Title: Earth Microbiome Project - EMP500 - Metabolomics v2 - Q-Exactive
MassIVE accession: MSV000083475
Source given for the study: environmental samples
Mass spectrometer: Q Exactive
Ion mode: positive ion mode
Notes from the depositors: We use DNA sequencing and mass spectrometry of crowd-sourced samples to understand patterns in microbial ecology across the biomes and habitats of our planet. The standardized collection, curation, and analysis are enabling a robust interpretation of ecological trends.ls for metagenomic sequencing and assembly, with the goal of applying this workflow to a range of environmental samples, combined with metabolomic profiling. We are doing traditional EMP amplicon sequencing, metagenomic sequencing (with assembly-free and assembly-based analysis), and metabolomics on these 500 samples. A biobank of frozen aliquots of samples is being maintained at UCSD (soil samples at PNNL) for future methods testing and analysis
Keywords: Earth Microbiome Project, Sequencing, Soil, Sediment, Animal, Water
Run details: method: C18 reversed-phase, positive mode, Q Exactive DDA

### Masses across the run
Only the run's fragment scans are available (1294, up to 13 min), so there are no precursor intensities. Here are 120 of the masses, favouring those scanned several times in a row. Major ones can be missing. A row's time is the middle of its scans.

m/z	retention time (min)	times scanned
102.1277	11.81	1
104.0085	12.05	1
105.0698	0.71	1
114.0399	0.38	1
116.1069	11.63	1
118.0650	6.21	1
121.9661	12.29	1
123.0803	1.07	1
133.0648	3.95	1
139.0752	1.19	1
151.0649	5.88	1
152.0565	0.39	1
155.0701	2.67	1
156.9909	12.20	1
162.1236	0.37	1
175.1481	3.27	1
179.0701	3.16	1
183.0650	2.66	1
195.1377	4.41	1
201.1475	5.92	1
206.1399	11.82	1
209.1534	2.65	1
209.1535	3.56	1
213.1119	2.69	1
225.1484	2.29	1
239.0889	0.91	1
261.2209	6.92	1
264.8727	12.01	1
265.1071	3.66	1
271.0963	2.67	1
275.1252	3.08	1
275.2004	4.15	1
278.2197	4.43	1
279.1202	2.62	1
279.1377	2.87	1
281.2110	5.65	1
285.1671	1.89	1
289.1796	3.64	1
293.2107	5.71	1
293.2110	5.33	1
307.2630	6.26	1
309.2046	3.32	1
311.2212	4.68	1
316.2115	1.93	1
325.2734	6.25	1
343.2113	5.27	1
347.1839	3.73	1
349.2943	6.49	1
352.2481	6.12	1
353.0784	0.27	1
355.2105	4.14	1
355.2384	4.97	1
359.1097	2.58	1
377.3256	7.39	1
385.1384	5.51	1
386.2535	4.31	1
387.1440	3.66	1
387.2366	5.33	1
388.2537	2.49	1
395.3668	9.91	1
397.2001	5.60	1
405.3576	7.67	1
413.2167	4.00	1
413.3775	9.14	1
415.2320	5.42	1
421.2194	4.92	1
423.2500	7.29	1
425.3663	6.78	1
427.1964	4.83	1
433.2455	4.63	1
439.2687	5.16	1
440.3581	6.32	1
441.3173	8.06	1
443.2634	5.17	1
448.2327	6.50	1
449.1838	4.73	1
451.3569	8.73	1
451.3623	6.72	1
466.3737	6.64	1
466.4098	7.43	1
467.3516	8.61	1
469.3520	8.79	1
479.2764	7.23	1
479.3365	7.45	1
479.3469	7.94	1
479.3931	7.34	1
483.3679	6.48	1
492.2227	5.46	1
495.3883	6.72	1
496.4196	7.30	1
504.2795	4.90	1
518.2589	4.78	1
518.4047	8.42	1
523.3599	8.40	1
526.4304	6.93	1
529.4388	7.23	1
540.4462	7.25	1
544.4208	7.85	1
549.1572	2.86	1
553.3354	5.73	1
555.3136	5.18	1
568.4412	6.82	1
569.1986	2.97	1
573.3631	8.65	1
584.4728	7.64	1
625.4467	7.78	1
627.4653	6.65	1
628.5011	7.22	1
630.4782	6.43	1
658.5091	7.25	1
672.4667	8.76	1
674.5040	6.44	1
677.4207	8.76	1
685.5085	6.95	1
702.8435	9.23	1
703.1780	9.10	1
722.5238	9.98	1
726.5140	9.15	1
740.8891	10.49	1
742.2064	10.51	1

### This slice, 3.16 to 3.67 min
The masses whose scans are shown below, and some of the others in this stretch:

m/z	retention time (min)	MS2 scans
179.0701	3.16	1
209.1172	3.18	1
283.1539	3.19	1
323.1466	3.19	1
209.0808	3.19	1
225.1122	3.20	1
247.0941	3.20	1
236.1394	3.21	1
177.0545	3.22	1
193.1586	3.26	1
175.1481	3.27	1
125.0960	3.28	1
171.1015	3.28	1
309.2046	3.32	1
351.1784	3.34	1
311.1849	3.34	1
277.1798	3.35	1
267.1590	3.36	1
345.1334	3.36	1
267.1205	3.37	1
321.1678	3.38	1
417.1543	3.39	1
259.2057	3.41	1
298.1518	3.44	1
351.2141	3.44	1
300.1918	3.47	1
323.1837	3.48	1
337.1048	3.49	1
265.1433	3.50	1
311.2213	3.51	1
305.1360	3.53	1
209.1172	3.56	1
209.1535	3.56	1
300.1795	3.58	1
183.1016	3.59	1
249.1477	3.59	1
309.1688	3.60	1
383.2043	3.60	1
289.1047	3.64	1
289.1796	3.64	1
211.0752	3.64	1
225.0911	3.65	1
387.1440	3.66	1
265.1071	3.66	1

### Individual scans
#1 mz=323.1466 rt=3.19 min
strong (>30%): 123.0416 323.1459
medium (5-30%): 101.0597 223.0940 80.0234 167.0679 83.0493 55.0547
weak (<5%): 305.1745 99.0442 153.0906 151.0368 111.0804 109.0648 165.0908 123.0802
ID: Ion C15H24NaO6+, likely [M+Na]+ of C15H24O6; structure open. Estimated probability 0.89.
Peak formulas, by exact mass: m/z 55.0547 C4H7+; m/z 83.0493 C5H7O+; m/z 99.0442 C5H7O2+; m/z 101.0597 C5H9O2+; m/z 123.0416 C5H8NaO2+; m/z 167.0679 C7H12NaO3+; m/z 223.0940 C10H16NaO4+; m/z 323.1459 precursor

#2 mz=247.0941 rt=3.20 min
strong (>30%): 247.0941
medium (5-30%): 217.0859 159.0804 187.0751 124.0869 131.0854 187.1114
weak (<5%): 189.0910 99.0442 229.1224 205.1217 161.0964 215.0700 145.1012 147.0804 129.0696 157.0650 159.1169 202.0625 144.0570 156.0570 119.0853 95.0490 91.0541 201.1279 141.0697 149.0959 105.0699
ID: Ion C12H16NaO4+, likely [M+Na]+ of C12H16O4; structure open. This ion alone may not settle the call. Estimated probability 0.76.
Peak formulas, by exact mass: m/z 91.0541 C7H7+; m/z 95.0490 C6H7O+; m/z 99.0442 C5H7O2+; m/z 105.0699 C8H9+; m/z 119.0853 C9H11+; m/z 129.0696 C10H9+; m/z 131.0854 C10H11+; m/z 141.0697 C11H9+; m/z 144.0570 C10H8O+•; m/z 145.1012 C11H13+; m/z 147.0804 C10H11O+; m/z 149.0959 C10H13O+ (loss of C2H3NaO3); m/z 156.0570 C11H8O+•; m/z 157.0650 C11H9O+; m/z 159.0804 C11H11O+; m/z 161.0964 C11H13O+ (loss of CH3NaO3); m/z 187.0751 C12H11O2+; m/z 189.0910 C12H13O2+; m/z 247.0941 precursor

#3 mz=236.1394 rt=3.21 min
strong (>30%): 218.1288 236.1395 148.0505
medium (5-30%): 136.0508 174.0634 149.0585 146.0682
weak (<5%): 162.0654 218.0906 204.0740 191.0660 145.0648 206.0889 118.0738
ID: Tentatively 3,N4-Hydroxy-epoxyoctenal-cytosine, CCCCCC(O)c1cnc2cc[nH]c(=O)n12 (C12H17N3O2, [M+H]+). Estimated probability 0.59.
Peak formulas, by exact mass: m/z 136.0508 C6H6N3O+; m/z 148.0505 C7H6N3O+ (loss of C5H12O); m/z 162.0654 C8H8N3O+ (loss of C4H10O); m/z 218.1288 C12H16N3O+ (loss of H2O); m/z 236.1395 precursor
Possible structures for C12H17N3O2 [M+H]+ (probability): 3,N4-Hydroxy-epoxyoctenal-cytosine, CCCCCC(O)c1cnc2cc[nH]c(=O)n12 (0.59); CCC(CO)CCc1c[nH]c2c(=O)[nH]cnc12 (0.09); CCC(O)CCCc1c[nH]c2c(=O)[nH]cnc12 (0.06); not listed (0.26)

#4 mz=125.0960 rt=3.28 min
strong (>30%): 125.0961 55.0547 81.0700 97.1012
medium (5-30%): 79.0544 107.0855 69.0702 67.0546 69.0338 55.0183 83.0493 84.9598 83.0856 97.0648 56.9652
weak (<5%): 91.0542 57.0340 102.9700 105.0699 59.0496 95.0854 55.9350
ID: Ion C8H13O+, likely [M+H]+ of C8H12O; structure open. Estimated probability 0.79.
Peak formulas, by exact mass: m/z 55.0183 C3H3O+ (loss of C5H10); m/z 55.0547 C4H7+ (loss of C4H6O); m/z 67.0546 C5H7+ (loss of C3H6O); m/z 69.0338 C4H5O+ (loss of C4H8); m/z 69.0702 C5H9+ (loss of C3H4O); m/z 79.0544 C6H7+ (loss of C2H6O); m/z 81.0700 C6H9+ (loss of C2H4O); m/z 83.0493 C5H7O+ (loss of C3H6); m/z 83.0856 C6H11+ (loss of C2H2O); m/z 91.0542 C7H7+; m/z 97.0648 C6H9O+ (loss of C2H4); m/z 97.1012 C7H13+ (loss of CO); m/z 107.0855 C8H11+ (loss of H2O); m/z 125.0961 precursor

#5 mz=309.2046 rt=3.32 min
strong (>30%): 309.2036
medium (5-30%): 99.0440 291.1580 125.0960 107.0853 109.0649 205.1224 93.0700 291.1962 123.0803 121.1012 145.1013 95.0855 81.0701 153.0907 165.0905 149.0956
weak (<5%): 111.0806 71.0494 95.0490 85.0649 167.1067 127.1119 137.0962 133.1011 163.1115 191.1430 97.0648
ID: By mass alone: 167.1067 C10H15O2+, 163.1115 C11H15O+, 149.0956 C10H13O+, 145.1013 C11H13+, 137.0962 C9H13O+, 133.1011 C10H13+, 127.1119 C8H15O+, 125.0960 C8H13O+, 123.0803 C8H11O+, 121.1012 C9H13+, 111.0806 C7H11O+, 109.0649 C7H9O+, 107.0853 C8H11+, 99.0440 C5H7O2+, 97.0648 C6H9O+, 95.0855 C7H11+, 95.0490 C6H7O+, 93.0700 C7H9+, 85.0649 C5H9O+, 81.0701 C6H9+, 71.0494 C4H7O+.

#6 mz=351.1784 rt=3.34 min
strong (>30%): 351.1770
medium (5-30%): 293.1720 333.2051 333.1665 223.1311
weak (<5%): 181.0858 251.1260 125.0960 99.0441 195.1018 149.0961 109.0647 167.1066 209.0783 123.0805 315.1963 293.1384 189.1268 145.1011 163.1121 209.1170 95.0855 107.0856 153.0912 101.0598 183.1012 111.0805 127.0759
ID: Ion C17H28NaO6+, likely [M+Na]+ of C17H28O6; structure open. Estimated probability 0.89.
Peak formulas, by exact mass: m/z 95.0855 C7H11+; m/z 99.0441 C5H7O2+; m/z 101.0598 C5H9O2+; m/z 107.0856 C8H11+; m/z 109.0647 C7H9O+; m/z 111.0805 C7H11O+; m/z 123.0805 C8H11O+; m/z 125.0960 C8H13O+; m/z 127.0759 C7H11O2+; m/z 145.1011 C11H13+; m/z 149.0961 C10H13O+; m/z 153.0912 C9H13O2+; m/z 163.1121 C11H15O+; m/z 167.1066 C10H15O2+; m/z 181.0858 C10H13O3+; m/z 183.1012 C10H15O3+; m/z 189.1268 C13H17O+; m/z 195.1018 C11H15O3+; m/z 209.0783 C9H14NaO4+; m/z 209.1170 C12H17O3+; m/z 223.1311 C11H20NaO3+; m/z 251.1260 C12H20NaO4+; m/z 293.1720 C15H26NaO4+ (loss of C2H2O2); m/z 333.1665 C17H26NaO5+ (loss of H2O); m/z 351.1770 precursor

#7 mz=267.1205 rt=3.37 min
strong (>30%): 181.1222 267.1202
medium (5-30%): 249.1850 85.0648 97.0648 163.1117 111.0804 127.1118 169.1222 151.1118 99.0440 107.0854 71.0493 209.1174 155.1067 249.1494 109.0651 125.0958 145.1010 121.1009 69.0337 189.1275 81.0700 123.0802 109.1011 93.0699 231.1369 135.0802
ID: Tentative composition C12H20NaO5+. A better scan would help confirm this. Estimated probability 0.78.
Peak formulas, by exact mass: m/z 69.0337 C4H5O+; m/z 71.0493 C4H7O+; m/z 81.0700 C6H9+; m/z 85.0648 C5H9O+; m/z 93.0699 C7H9+; m/z 97.0648 C6H9O+; m/z 99.0440 C5H7O2+; m/z 107.0854 C8H11+; m/z 109.0651 C7H9O+; m/z 109.1011 C8H13+; m/z 111.0804 C7H11O+; m/z 121.1009 C9H13+; m/z 123.0802 C8H11O+; m/z 125.0958 C8H13O+; m/z 127.1118 C8H15O+; m/z 135.0802 C9H11O+; m/z 145.1010 C11H13+; m/z 151.1118 C10H15O+; m/z 155.1067 C9H15O2+; m/z 163.1117 C11H15O+; m/z 169.1222 C10H17O2+ (loss of C2H3NaO3); m/z 181.1222 C11H17O2+ (loss of CH3NaO3); m/z 209.1174 C12H17O3+; m/z 267.1202 precursor

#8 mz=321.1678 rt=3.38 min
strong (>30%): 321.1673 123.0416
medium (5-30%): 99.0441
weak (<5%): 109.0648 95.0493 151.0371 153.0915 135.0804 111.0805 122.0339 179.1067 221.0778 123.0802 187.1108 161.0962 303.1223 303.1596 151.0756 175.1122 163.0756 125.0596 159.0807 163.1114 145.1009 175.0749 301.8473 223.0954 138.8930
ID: Ranked ion formulas (unconfirmed): C16H26NaO5+, score 0.11. By mass alone: 163.1114 C11H15O+, 151.0756 C9H11O2+, 135.0804 C9H11O+, 125.0596 C7H9O2+, 123.0802 C8H11O+, 111.0805 C7H11O+, 109.0648 C7H9O+, 99.0441 C5H7O2+, 95.0493 C6H7O+.

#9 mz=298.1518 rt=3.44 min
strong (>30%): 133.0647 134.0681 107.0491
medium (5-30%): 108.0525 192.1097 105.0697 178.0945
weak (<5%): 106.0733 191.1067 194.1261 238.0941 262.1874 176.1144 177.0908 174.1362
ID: Tentative composition C19H21O3+. What was isolated is the M+1 isotope of that ion. Estimated probability 0.82.

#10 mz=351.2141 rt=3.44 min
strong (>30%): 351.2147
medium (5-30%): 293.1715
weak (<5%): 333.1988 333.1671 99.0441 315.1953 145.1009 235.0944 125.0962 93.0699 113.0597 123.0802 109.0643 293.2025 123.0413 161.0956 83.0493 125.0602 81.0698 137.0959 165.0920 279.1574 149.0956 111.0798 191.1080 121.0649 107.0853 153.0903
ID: Tentative composition C18H32NaO5+. Estimated probability 0.59.
Peak formulas, by exact mass: m/z 81.0698 C6H9+; m/z 83.0493 C5H7O+; m/z 93.0699 C7H9+; m/z 99.0441 C5H7O2+; m/z 107.0853 C8H11+; m/z 109.0643 C7H9O+; m/z 111.0798 C7H11O+; m/z 113.0597 C6H9O2+; m/z 121.0649 C8H9O+; m/z 123.0413 C5H8NaO2+; m/z 123.0802 C8H11O+; m/z 125.0602 C7H9O2+; m/z 125.0962 C8H13O+; m/z 137.0959 C9H13O+; m/z 145.1009 C11H13+; m/z 149.0956 C10H13O+; m/z 153.0903 C9H13O2+; m/z 161.0956 C11H13O+; m/z 235.0944 C11H16NaO4+; m/z 279.1574 C14H24NaO4+ (loss of C4H8O); m/z 293.1715 C15H26NaO4+ (loss of C3H6O); m/z 351.2147 precursor

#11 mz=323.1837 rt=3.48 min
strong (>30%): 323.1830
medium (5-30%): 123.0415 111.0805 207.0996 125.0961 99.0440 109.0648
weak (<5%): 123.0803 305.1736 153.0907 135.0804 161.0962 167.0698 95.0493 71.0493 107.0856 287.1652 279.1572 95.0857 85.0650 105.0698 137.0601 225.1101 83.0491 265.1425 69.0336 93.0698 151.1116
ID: Mass differences fit H2O to 305.1736. By mass alone: 151.1116 C10H15O+, 137.0601 C8H9O2+, 135.0804 C9H11O+, 125.0961 C8H13O+, 123.0803 C8H11O+, 111.0805 C7H11O+, 109.0648 C7H9O+, 107.0856 C8H11+, 105.0698 C8H9+, 99.0440 C5H7O2+, 95.0857 C7H11+, 95.0493 C6H7O+, 93.0698 C7H9+, 85.0650 C5H9O+, 83.0491 C5H7O+, 71.0493 C4H7O+, 69.0336 C4H5O+.

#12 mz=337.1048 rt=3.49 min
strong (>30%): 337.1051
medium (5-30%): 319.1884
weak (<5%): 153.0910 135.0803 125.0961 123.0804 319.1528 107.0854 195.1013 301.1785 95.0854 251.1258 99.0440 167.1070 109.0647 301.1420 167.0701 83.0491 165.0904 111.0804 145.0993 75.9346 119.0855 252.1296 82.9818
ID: Tentative composition C18H18NaO5+. A better scan would help confirm this. Estimated probability 0.69.
Peak formulas, by exact mass: m/z 83.0491 C5H7O+; m/z 95.0854 C7H11+; m/z 99.0440 C5H7O2+; m/z 107.0854 C8H11+; m/z 109.0647 C7H9O+; m/z 111.0804 C7H11O+; m/z 119.0855 C9H11+; m/z 123.0804 C8H11O+; m/z 125.0961 C8H13O+; m/z 135.0803 C9H11O+; m/z 153.0910 C9H13O2+; m/z 165.0904 C10H13O2+; m/z 167.0701 C9H11O3+; m/z 167.1070 C10H15O2+; m/z 195.1013 C11H15O3+; m/z 337.1051 precursor

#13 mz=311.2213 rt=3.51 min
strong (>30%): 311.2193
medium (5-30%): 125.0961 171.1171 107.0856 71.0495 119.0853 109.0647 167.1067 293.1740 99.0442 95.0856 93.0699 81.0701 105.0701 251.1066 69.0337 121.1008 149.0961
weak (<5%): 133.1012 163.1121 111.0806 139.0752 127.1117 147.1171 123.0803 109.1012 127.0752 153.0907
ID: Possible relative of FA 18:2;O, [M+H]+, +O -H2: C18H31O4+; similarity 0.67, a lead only. Ranked ion formulas (unconfirmed): C18H31O4+, score 0.85. Under C18H31O4+: peaks explained: 171.1171 C13H15+, 167.1067 C10H15O2+, 163.1121 C11H15O+, 153.0907 C9H13O2+, 149.0961 C10H13O+, 147.1171 C11H15+, 139.0752 C8H11O2+, 133.1012 C10H13+, 127.1117 C8H15O+, 127.0752 C7H11O2+, 125.0961 C8H13O+, 123.0803 C8H11O+, 121.1008 C9H13+, 119.0853 C9H11+, 111.0806 C7H11O+, 109.1012 C8H13+, 109.0647 C7H9O+, 107.0856 C8H11+, 105.0701 C8H9+, 99.0442 C5H7O2+, 95.0856 C7H11+, 93.0699 C7H9+, 81.0701 C6H9+, 71.0495 C4H7O+, 69.0337 C4H5O+.

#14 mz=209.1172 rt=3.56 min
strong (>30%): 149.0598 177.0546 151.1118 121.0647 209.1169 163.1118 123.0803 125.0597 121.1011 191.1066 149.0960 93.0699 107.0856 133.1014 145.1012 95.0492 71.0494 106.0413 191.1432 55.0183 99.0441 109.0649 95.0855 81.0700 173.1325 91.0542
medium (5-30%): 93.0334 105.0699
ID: Composition C12H17O3+; not identified further. Estimated probability 0.99.
Peak formulas, by exact mass: m/z 55.0183 C3H3O+; m/z 71.0494 C4H7O+; m/z 81.0700 C6H9+; m/z 91.0542 C7H7+; m/z 93.0334 C6H5O+; m/z 93.0699 C7H9+; m/z 95.0492 C6H7O+; m/z 95.0855 C7H11+; m/z 99.0441 C5H7O2+; m/z 105.0699 C8H9+; m/z 106.0413 C7H6O+•; m/z 107.0856 C8H11+; m/z 109.0649 C7H9O+; m/z 121.0647 C8H9O+ (loss of C4H8O2); m/z 121.1011 C9H13+ (loss of C3H4O3); m/z 123.0803 C8H11O+ (loss of C4H6O2); m/z 125.0597 C7H9O2+ (loss of C5H8O); m/z 133.1014 C10H13+ (loss of C2H4O3); m/z 145.1012 C11H13+ (loss of CH2O2 + H2O); m/z 149.0598 C9H9O2+ (loss of C3H8O); m/z 149.0960 C10H13O+ (loss of C2H4O2); m/z 151.1118 C10H15O+ (loss of C2H2O2); m/z 163.1118 C11H15O+ (loss of CH2O2); m/z 191.1066 C12H15O2+ (loss of H2O); m/z 209.1169 precursor

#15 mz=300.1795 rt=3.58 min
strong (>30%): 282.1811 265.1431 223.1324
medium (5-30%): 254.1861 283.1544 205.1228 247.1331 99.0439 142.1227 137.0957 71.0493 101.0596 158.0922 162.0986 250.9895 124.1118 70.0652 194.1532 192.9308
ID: Ion C15H26NO5+, likely [M+NH4]+ of C15H22O5; structure open. A better scan would help confirm this. Estimated probability 0.74.
Peak formulas, by exact mass: m/z 71.0493 C4H7O+; m/z 99.0439 C5H7O2+; m/z 101.0596 C5H9O2+; m/z 137.0957 C9H13O+; m/z 194.1532 C12H20NO+; m/z 205.1228 C13H17O2+; m/z 223.1324 C13H19O3+ (loss of C2H7NO2); m/z 247.1331 C15H19O3+ (loss of 2 H2O + NH3); m/z 265.1431 C15H21O4+ (loss of H2O + NH3); m/z 283.1544 C15H23O5+ (loss of NH3)

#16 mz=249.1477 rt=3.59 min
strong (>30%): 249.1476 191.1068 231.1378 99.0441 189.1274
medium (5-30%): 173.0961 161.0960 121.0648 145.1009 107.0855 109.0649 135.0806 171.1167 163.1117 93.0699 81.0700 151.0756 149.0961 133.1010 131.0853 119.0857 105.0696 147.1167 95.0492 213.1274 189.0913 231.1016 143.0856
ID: Composition C15H21O3+; not identified further. Estimated probability 1.00.
Peak formulas, by exact mass: m/z 81.0700 C6H9+; m/z 93.0699 C7H9+; m/z 95.0492 C6H7O+; m/z 99.0441 C5H7O2+; m/z 105.0696 C8H9+; m/z 107.0855 C8H11+; m/z 109.0649 C7H9O+; m/z 119.0857 C9H11+; m/z 121.0648 C8H9O+; m/z 131.0853 C10H11+; m/z 133.1010 C10H13+; m/z 135.0806 C9H11O+; m/z 143.0856 C11H11+; m/z 145.1009 C11H13+; m/z 147.1167 C11H15+; m/z 149.0961 C10H13O+; m/z 151.0756 C9H11O2+ (loss of C6H10O); m/z 161.0960 C11H13O+ (loss of C4H8O2); m/z 163.1117 C11H15O+ (loss of C4H6O2); m/z 171.1167 C13H15+ (loss of C2H6O3); m/z 173.0961 C12H13O+ (loss of C3H8O2); m/z 189.0913 C12H13O2+ (loss of C3H8O); m/z 189.1274 C13H17O+ (loss of C2H4O2); m/z 191.1068 C12H15O2+ (loss of C3H6O); m/z 213.1274 C15H17O+ (loss of 2 H2O); m/z 231.1378 C15H19O2+ (loss of H2O); m/z 249.1476 precursor

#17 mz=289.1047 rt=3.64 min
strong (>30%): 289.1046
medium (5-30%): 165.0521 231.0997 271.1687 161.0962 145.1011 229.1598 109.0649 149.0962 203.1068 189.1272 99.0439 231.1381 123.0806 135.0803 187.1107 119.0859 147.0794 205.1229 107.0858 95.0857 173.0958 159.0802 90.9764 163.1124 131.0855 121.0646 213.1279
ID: Ion C14H18NaO5+, likely [M+Na]+ of C14H18O5; structure open. Estimated probability 0.75.
Peak formulas, by exact mass: m/z 95.0857 C7H11+; m/z 99.0439 C5H7O2+; m/z 107.0858 C8H11+; m/z 109.0649 C7H9O+; m/z 119.0859 C9H11+; m/z 121.0646 C8H9O+; m/z 123.0806 C8H11O+; m/z 131.0855 C10H11+; m/z 135.0803 C9H11O+; m/z 145.1011 C11H13+; m/z 147.0794 C10H11O+; m/z 149.0962 C10H13O+; m/z 159.0802 C11H11O+; m/z 161.0962 C11H13O+; m/z 163.1124 C11H15O+; m/z 165.0521 C7H10NaO3+; m/z 173.0958 C12H13O+; m/z 187.1107 C13H15O+; m/z 203.1068 C13H15O2+ (loss of CH3NaO3); m/z 205.1229 C13H17O2+ (loss of CHNaO3); m/z 231.0997 C12H16NaO3+ (loss of C2H2O2); m/z 289.1046 precursor

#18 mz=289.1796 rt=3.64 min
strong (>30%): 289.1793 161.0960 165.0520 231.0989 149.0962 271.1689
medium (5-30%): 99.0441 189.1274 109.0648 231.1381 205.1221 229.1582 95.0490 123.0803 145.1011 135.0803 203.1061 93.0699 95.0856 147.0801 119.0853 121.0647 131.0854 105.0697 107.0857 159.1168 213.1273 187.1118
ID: Composition C18H25O3+; not identified further. Estimated probability 0.99.
Peak formulas, by exact mass: m/z 93.0699 C7H9+; m/z 95.0490 C6H7O+; m/z 95.0856 C7H11+; m/z 99.0441 C5H7O2+; m/z 105.0697 C8H9+; m/z 107.0857 C8H11+; m/z 109.0648 C7H9O+; m/z 119.0853 C9H11+; m/z 121.0647 C8H9O+; m/z 123.0803 C8H11O+; m/z 131.0854 C10H11+; m/z 135.0803 C9H11O+; m/z 145.1011 C11H13+; m/z 147.0801 C10H11O+; m/z 149.0962 C10H13O+; m/z 159.1168 C12H15+; m/z 161.0960 C11H13O+; m/z 187.1118 C13H15O+; m/z 189.1274 C13H17O+; m/z 203.1061 C13H15O2+ (loss of C5H10O); m/z 205.1221 C13H17O2+ (loss of C5H8O); m/z 213.1273 C15H17O+ (loss of C3H8O2); m/z 229.1582 C16H21O+ (loss of C2H4O2); m/z 231.1381 C15H19O2+ (loss of C3H6O); m/z 271.1689 C18H23O2+ (loss of H2O); m/z 289.1793 precursor

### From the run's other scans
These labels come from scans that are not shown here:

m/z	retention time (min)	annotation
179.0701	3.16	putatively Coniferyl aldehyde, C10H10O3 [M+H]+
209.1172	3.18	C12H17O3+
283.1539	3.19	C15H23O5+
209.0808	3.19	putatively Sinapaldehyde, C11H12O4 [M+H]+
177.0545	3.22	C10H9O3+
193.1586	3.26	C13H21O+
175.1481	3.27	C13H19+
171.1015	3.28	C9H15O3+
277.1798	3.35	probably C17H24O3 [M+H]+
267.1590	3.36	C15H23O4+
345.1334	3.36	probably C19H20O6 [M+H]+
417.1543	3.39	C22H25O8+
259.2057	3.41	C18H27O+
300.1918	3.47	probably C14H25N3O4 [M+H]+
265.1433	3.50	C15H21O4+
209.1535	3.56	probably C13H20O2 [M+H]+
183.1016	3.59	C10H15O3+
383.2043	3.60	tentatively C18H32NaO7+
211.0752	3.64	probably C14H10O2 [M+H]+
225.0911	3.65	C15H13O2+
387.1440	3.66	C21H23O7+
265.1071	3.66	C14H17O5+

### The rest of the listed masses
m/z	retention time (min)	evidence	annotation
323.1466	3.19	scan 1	probably C15H24O6 [M+Na]+
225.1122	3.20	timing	probably [M+H]+ of the molecule that gives 247.0941 (C12H16O4)
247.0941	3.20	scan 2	probably C12H16O4 [M+Na]+
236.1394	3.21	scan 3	tentatively 3,N4-Hydroxy-epoxyoctenal-cytosine, C12H17N3O2 [M+H]+
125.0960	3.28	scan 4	probably C8H12O [M+H]+
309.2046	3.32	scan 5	no label
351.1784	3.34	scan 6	probably C17H28O6 [M+Na]+
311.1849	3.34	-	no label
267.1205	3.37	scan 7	tentatively C12H20NaO5+
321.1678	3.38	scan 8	no label
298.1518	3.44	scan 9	perhaps an isotope peak of C19H21O3+
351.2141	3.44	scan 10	tentatively C18H32NaO5+
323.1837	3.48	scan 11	no label
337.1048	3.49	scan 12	tentatively C18H18NaO5+
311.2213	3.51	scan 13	no label
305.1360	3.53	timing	probably [M+Na]+ of the molecule that gives 300.1795 (C15H22O5)
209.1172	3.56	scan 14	C12H17O3+
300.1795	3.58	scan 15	probably C15H22O5 [M+NH4]+
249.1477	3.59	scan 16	C15H21O3+
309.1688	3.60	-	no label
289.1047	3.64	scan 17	probably C14H18O5 [M+Na]+
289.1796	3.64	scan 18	C18H25O3+

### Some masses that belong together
- At 3.20 min, 2 masses probably come from one molecule, C12H16O4: 247.0941 [M+Na]+ and 225.1122 [M+H]+.
- At 3.58 min, 2 masses probably come from one molecule, C15H22O5: 300.1795 [M+NH4]+ and 305.1360 [M+Na]+.